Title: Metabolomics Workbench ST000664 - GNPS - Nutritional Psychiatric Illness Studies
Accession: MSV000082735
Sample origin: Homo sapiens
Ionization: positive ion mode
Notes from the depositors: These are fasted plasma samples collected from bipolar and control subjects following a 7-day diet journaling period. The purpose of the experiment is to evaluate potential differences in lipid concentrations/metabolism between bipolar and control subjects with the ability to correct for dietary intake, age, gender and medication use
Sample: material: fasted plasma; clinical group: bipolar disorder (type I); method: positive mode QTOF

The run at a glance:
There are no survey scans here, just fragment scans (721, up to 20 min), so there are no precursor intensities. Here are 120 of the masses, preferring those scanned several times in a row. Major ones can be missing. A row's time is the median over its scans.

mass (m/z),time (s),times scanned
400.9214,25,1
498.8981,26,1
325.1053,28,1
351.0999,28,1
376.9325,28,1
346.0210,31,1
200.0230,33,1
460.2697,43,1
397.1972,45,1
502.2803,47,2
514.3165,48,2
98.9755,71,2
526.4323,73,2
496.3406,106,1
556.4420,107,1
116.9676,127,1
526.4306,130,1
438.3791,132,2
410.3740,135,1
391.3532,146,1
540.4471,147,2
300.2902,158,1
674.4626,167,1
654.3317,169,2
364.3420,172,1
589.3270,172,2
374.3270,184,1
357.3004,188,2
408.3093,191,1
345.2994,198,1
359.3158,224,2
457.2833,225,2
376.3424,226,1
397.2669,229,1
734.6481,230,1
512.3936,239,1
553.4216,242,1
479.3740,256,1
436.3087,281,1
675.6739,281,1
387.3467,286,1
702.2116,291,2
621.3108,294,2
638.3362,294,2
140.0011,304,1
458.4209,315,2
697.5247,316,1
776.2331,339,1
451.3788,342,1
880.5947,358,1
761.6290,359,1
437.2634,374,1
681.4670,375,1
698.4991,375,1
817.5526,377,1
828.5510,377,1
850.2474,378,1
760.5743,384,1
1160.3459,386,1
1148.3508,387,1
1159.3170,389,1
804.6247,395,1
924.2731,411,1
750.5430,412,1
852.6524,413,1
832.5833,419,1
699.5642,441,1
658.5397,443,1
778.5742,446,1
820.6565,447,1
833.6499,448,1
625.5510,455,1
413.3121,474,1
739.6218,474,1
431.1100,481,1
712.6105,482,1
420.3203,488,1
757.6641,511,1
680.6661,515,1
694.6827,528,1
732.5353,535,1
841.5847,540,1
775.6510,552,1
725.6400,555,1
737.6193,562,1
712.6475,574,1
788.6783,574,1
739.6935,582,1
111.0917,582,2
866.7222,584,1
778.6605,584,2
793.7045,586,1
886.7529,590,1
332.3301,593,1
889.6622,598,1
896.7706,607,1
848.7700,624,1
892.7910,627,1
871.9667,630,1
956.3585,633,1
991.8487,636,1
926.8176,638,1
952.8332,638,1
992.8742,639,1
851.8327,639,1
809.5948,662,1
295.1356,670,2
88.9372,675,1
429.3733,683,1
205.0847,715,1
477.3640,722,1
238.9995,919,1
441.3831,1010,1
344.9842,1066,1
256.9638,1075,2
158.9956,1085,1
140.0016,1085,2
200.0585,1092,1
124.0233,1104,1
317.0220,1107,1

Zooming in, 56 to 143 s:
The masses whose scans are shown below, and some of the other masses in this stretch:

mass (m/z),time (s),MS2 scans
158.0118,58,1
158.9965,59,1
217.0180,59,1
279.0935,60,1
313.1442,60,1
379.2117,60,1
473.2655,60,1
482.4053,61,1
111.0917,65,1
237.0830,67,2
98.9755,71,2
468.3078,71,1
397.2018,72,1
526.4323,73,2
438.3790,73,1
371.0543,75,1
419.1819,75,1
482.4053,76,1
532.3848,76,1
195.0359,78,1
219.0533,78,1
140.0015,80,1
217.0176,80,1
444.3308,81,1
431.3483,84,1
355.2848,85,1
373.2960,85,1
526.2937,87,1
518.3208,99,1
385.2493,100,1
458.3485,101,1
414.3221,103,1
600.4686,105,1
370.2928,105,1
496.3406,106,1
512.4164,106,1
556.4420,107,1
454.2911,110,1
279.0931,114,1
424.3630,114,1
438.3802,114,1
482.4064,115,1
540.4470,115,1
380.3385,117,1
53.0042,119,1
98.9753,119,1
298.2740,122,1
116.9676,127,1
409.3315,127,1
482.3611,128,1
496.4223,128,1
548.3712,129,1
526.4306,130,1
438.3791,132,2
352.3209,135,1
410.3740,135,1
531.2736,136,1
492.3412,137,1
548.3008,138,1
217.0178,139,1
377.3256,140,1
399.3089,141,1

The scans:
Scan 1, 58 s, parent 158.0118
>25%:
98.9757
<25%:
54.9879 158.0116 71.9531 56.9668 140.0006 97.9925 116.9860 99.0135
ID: Likely inorganic or metal-containing ion.

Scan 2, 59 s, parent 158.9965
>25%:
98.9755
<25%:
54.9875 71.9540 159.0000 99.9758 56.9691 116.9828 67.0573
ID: Likely inorganic or metal-containing ion.

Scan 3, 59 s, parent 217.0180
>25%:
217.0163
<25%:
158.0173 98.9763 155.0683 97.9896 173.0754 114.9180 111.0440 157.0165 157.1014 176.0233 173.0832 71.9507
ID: Likely iron adduct ion: FeC10H11NO+.

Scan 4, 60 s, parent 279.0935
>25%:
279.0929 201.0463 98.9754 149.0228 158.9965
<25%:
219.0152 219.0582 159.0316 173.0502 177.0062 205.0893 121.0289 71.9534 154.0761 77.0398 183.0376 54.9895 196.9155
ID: Triphenylphosphine oxide, O=P(c1ccccc1)(c1ccccc1)c1ccccc1 or a close isomer (C18H15OP, [M+H]+).

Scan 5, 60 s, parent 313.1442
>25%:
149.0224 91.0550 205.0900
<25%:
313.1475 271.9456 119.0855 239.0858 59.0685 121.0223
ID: Ion formula C19H21O4+; adduct and structure open. This scan alone may not settle the call.

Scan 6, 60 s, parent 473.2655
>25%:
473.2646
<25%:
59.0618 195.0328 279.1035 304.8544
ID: Tentative composition C22H43NaO7P+. Another ion of the same compound would help confirm this.

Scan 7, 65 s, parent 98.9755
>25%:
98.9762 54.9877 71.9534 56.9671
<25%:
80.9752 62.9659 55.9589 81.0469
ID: Likely inorganic or metal-containing ion.

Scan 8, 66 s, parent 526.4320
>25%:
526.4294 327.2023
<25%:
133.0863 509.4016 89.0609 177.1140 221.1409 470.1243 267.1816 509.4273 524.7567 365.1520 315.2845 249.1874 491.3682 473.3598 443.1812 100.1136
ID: Tentative composition C27H60NO8+. This spectrum alone may not be enough to confirm it.
Assigned peaks: 526.4294 = C27H60NO8+ precursor; 327.2023 = C14H31O8+; 267.1816 = C12H27O6+

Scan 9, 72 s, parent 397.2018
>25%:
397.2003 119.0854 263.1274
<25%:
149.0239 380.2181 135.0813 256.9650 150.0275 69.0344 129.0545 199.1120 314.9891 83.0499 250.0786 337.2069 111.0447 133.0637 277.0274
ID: Ion formula C24H29O5+; adduct and structure open.
Assigned peaks: 397.2003 = C24H29O5+ precursor; 263.1274 = C15H19O4+; 149.0239 = C8H5O3+; 135.0813 = C9H11O+; 119.0854 = C9H11+; 69.0344 = C4H5O+
Candidates for C24H30O6 [M+H-H2O]+, with the chance of each: Dimethyldibenzylidene sorbitol, Cc1ccc(C2OC3COC(c4ccc(C)c(C)c4)OC3C(C(O)CO)O2)cc1C (0.21); Cc1ccc(C)c(C2OC3COC(c4cc(C)ccc4C)OC3C(C(O)CO)O2)c1 (0.04); not listed (0.75)

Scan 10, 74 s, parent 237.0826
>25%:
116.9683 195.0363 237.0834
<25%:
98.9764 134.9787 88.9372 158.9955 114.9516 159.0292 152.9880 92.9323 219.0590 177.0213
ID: Likely inorganic or metal-containing ion.

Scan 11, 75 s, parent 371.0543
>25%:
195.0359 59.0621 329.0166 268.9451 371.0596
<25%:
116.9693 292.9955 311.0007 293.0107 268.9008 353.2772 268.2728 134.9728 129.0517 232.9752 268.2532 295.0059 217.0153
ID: Likely metal adduct ion. This scan alone may not settle the call.

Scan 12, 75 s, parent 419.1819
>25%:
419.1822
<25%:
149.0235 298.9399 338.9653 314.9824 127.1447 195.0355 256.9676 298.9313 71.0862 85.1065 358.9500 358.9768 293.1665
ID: Tentative composition C24H28NaO5+. Another ion of the same compound would help confirm this.

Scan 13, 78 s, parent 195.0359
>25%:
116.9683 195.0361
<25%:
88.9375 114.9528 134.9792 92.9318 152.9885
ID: Likely inorganic or metal-containing ion.

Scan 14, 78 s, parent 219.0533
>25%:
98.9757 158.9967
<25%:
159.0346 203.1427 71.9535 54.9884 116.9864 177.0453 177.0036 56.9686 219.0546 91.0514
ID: Likely metal adduct ion.

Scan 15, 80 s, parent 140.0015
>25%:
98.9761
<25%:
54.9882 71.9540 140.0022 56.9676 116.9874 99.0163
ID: Likely inorganic or metal-containing ion.

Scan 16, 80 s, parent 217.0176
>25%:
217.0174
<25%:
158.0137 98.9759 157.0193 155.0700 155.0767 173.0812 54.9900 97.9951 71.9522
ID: Likely iron adduct ion: FeC10H11NO+.

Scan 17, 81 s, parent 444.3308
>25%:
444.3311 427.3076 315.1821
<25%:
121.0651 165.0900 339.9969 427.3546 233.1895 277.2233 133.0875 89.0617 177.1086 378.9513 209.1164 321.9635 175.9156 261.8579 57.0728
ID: Tentative composition C24H46NO6+. This scan alone may not settle the call.
Assigned peaks: 444.3311 = C24H46NO6+ precursor; 427.3076 = C24H43O6+ (loss of NH3); 315.1821 = C16H27O6+; 233.1895 = C16H25O+; 121.0651 = C8H9O+
Candidates for C24H42O6 [M+NH4]+, with the chance of each: CC(C)(C)CC(C)(C)c1ccc(OCCOCCOCCOCCOCCO)cc1 (0.41); not listed (0.59)

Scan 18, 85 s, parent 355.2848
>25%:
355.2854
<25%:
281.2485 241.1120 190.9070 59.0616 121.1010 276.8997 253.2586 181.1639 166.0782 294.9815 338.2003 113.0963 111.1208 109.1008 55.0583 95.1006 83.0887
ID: Tentative composition C21H39O4+.

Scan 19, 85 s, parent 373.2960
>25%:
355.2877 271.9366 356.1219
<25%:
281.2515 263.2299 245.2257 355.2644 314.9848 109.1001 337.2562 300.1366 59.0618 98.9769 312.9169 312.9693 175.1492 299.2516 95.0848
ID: Ion formula C21H41O5+; adduct and structure open. This scan alone may not settle the call.

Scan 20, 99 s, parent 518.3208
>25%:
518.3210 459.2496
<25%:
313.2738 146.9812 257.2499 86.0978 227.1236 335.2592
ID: A weak lead: LPC 16:0, C24H50NO7P, [M+Na]+.
Assigned peaks: 518.3210 = C24H50NNaO7P+ precursor; 459.2496 = C21H41NaO7P+ (loss of C3H9N); 313.2738 = C19H37O3+; 146.9812 = C2H5NaO4P+

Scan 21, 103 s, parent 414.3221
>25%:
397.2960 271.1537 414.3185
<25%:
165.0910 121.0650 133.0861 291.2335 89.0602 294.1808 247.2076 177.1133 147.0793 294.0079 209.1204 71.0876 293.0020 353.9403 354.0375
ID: Neutral losses: NH3 to 397.2960. Formula candidates: C23H44NO5+ 0.89. Assuming C23H44NO5+: assigned product ions: 397.2960 C23H41O5+, 271.1537 C14H23O5+, 165.0910 C10H13O2+, 121.0650 C8H9O+. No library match.

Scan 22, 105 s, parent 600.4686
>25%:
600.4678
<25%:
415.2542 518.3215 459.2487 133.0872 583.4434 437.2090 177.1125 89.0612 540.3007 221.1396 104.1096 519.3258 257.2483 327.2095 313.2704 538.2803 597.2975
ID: Tentative composition C30H66NO10+. This spectrum alone may not be enough to confirm it.

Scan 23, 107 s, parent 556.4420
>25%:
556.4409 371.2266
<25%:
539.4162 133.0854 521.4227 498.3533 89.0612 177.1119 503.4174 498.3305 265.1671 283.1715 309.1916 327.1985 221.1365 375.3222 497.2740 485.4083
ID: [M+NH4]+ of C28H58O9; a weak lead is Octaethylene glycol monododecyl ether, CCCCCCCCCCCCOCCOCCOCCOCCOCCOCCOCCOCCO or something close to it. Class: Organooxygen compounds.
Assigned peaks: 556.4409 = C28H62NO9+ precursor; 539.4162 = C28H59O9+ (loss of NH3); 371.2266 = C16H35O9+; 177.1119 = C8H17O4+; 133.0854 = C6H13O3+

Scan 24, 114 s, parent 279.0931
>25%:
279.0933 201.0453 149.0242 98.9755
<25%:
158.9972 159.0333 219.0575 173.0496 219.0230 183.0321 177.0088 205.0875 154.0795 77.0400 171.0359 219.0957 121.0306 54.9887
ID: Ion formula C18H16OP+; adduct and structure open.

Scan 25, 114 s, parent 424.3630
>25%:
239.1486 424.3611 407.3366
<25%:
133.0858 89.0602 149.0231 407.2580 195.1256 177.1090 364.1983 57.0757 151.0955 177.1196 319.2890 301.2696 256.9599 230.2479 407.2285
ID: [M+NH4]+ of C22H46O6; probably Laureth-5, CCCCCCCCCCCCOCCOCCOCCOCCOCCO or a near isomer. Class: Organooxygen compounds.
Assigned peaks: 424.3611 = C22H50NO6+ precursor; 407.3366 = C22H47O6+ (loss of NH3); 239.1486 = C10H23O6+

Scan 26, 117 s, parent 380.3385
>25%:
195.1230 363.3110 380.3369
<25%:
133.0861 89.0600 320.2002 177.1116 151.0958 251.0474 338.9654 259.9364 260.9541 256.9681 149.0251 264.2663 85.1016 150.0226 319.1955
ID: [M+NH4]+ of C20H42O5; probably 3,6,9,12-Tetraoxatetracosan-1-ol, CCCCCCCCCCCCOCCOCCOCCOCCO or a near isomer. Class: Organooxygen compounds.
Assigned peaks: 380.3369 = C20H46NO5+ precursor; 363.3110 = C20H43O5+ (loss of NH3); 195.1230 = C8H19O5+; 151.0958 = C6H15O4+

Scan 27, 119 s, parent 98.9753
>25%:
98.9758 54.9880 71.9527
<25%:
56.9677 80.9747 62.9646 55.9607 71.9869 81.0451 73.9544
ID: Likely inorganic or metal-containing ion.

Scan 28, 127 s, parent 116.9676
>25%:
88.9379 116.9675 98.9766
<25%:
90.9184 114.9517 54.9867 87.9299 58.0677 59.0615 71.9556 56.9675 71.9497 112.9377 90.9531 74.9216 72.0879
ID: Likely inorganic or metal-containing ion.

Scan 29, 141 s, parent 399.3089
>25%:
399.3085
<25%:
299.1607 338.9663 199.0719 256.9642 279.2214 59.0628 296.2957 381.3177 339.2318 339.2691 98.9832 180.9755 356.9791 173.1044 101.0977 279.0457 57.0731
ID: Tentative composition C21H44NaO5+. Another ion of the same compound would help confirm this.

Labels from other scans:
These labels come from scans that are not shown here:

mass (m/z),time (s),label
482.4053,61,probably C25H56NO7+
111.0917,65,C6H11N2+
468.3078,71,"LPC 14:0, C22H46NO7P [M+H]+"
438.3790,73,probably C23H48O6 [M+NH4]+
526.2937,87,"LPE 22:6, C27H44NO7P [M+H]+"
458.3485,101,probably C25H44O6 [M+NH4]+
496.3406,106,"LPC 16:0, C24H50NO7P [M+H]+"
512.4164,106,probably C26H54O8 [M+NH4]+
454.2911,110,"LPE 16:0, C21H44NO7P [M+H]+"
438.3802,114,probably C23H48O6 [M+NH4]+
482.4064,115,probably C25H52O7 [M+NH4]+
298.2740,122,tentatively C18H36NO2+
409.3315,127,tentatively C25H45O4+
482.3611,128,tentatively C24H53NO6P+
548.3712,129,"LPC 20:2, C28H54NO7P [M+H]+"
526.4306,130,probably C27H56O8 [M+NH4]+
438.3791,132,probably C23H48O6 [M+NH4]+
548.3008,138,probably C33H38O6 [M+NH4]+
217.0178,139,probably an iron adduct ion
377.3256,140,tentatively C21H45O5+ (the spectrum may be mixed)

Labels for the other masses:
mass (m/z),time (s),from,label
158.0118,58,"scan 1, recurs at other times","probably an inorganic or metal-containing ion (perhaps background, or a peak's tail)"
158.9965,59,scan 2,probably an inorganic or metal-containing ion
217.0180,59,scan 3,probably an iron adduct ion
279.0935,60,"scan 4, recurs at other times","likely Triphenylphosphine oxide or an isomer, C18H15OP [M+H]+, usually a lab contaminant (perhaps background, or a peak's tail)"
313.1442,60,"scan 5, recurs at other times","probably C19H21O4+ (perhaps background, or a peak's tail)"
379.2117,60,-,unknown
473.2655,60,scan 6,tentatively C22H43NaO7P+
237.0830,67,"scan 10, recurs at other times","probably an inorganic or metal-containing ion (perhaps background, or a peak's tail)"
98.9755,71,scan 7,probably an inorganic or metal-containing ion
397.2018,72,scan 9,C24H29O5+
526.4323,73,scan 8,tentatively C27H60NO8+
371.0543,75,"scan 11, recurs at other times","probably a metal adduct ion (perhaps background, or a peak's tail)"
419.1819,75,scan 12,tentatively C24H28NaO5+
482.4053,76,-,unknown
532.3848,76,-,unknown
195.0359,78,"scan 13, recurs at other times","probably an inorganic or metal-containing ion (perhaps background, or a peak's tail)"
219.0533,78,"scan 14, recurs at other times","probably a metal adduct ion (perhaps background, or a peak's tail)"
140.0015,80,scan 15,probably an inorganic or metal-containing ion
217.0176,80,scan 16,probably an iron adduct ion
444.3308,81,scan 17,tentatively C24H46NO6+
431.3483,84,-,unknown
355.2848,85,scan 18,tentatively C21H39O4+
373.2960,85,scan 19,probably C21H41O5+
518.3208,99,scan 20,"tentatively LPC 16:0, C24H50NO7P [M+Na]+"
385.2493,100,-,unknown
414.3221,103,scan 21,unknown
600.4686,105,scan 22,tentatively C30H66NO10+
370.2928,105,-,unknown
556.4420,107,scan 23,"tentatively Octaethylene glycol monododecyl ether or an isomer, C28H58O9 [M+NH4]+, usually a lab contaminant"
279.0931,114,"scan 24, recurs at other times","probably C18H16OP+ (perhaps background, or a peak's tail)"
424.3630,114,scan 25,"likely Laureth-5 or an isomer, C22H46O6 [M+NH4]+, usually a lab contaminant"
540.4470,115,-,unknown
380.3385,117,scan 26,"likely 3,6,9,12-Tetraoxatetracosan-1-ol or an isomer, C20H42O5 [M+NH4]+, usually a lab contaminant"
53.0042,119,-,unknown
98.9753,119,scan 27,probably an inorganic or metal-containing ion
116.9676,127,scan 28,probably an inorganic or metal-containing ion
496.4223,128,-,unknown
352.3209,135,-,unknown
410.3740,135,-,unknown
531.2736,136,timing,probably [M+H]+ of the molecule that gives 548.3008 (C33H38O6)
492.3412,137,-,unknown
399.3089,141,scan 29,tentatively C21H44NaO5+

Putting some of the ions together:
- At 138 s, 2 masses probably come from one molecule, C33H38O6: 548.3008 [M+NH4]+ and 531.2736 [M+H]+.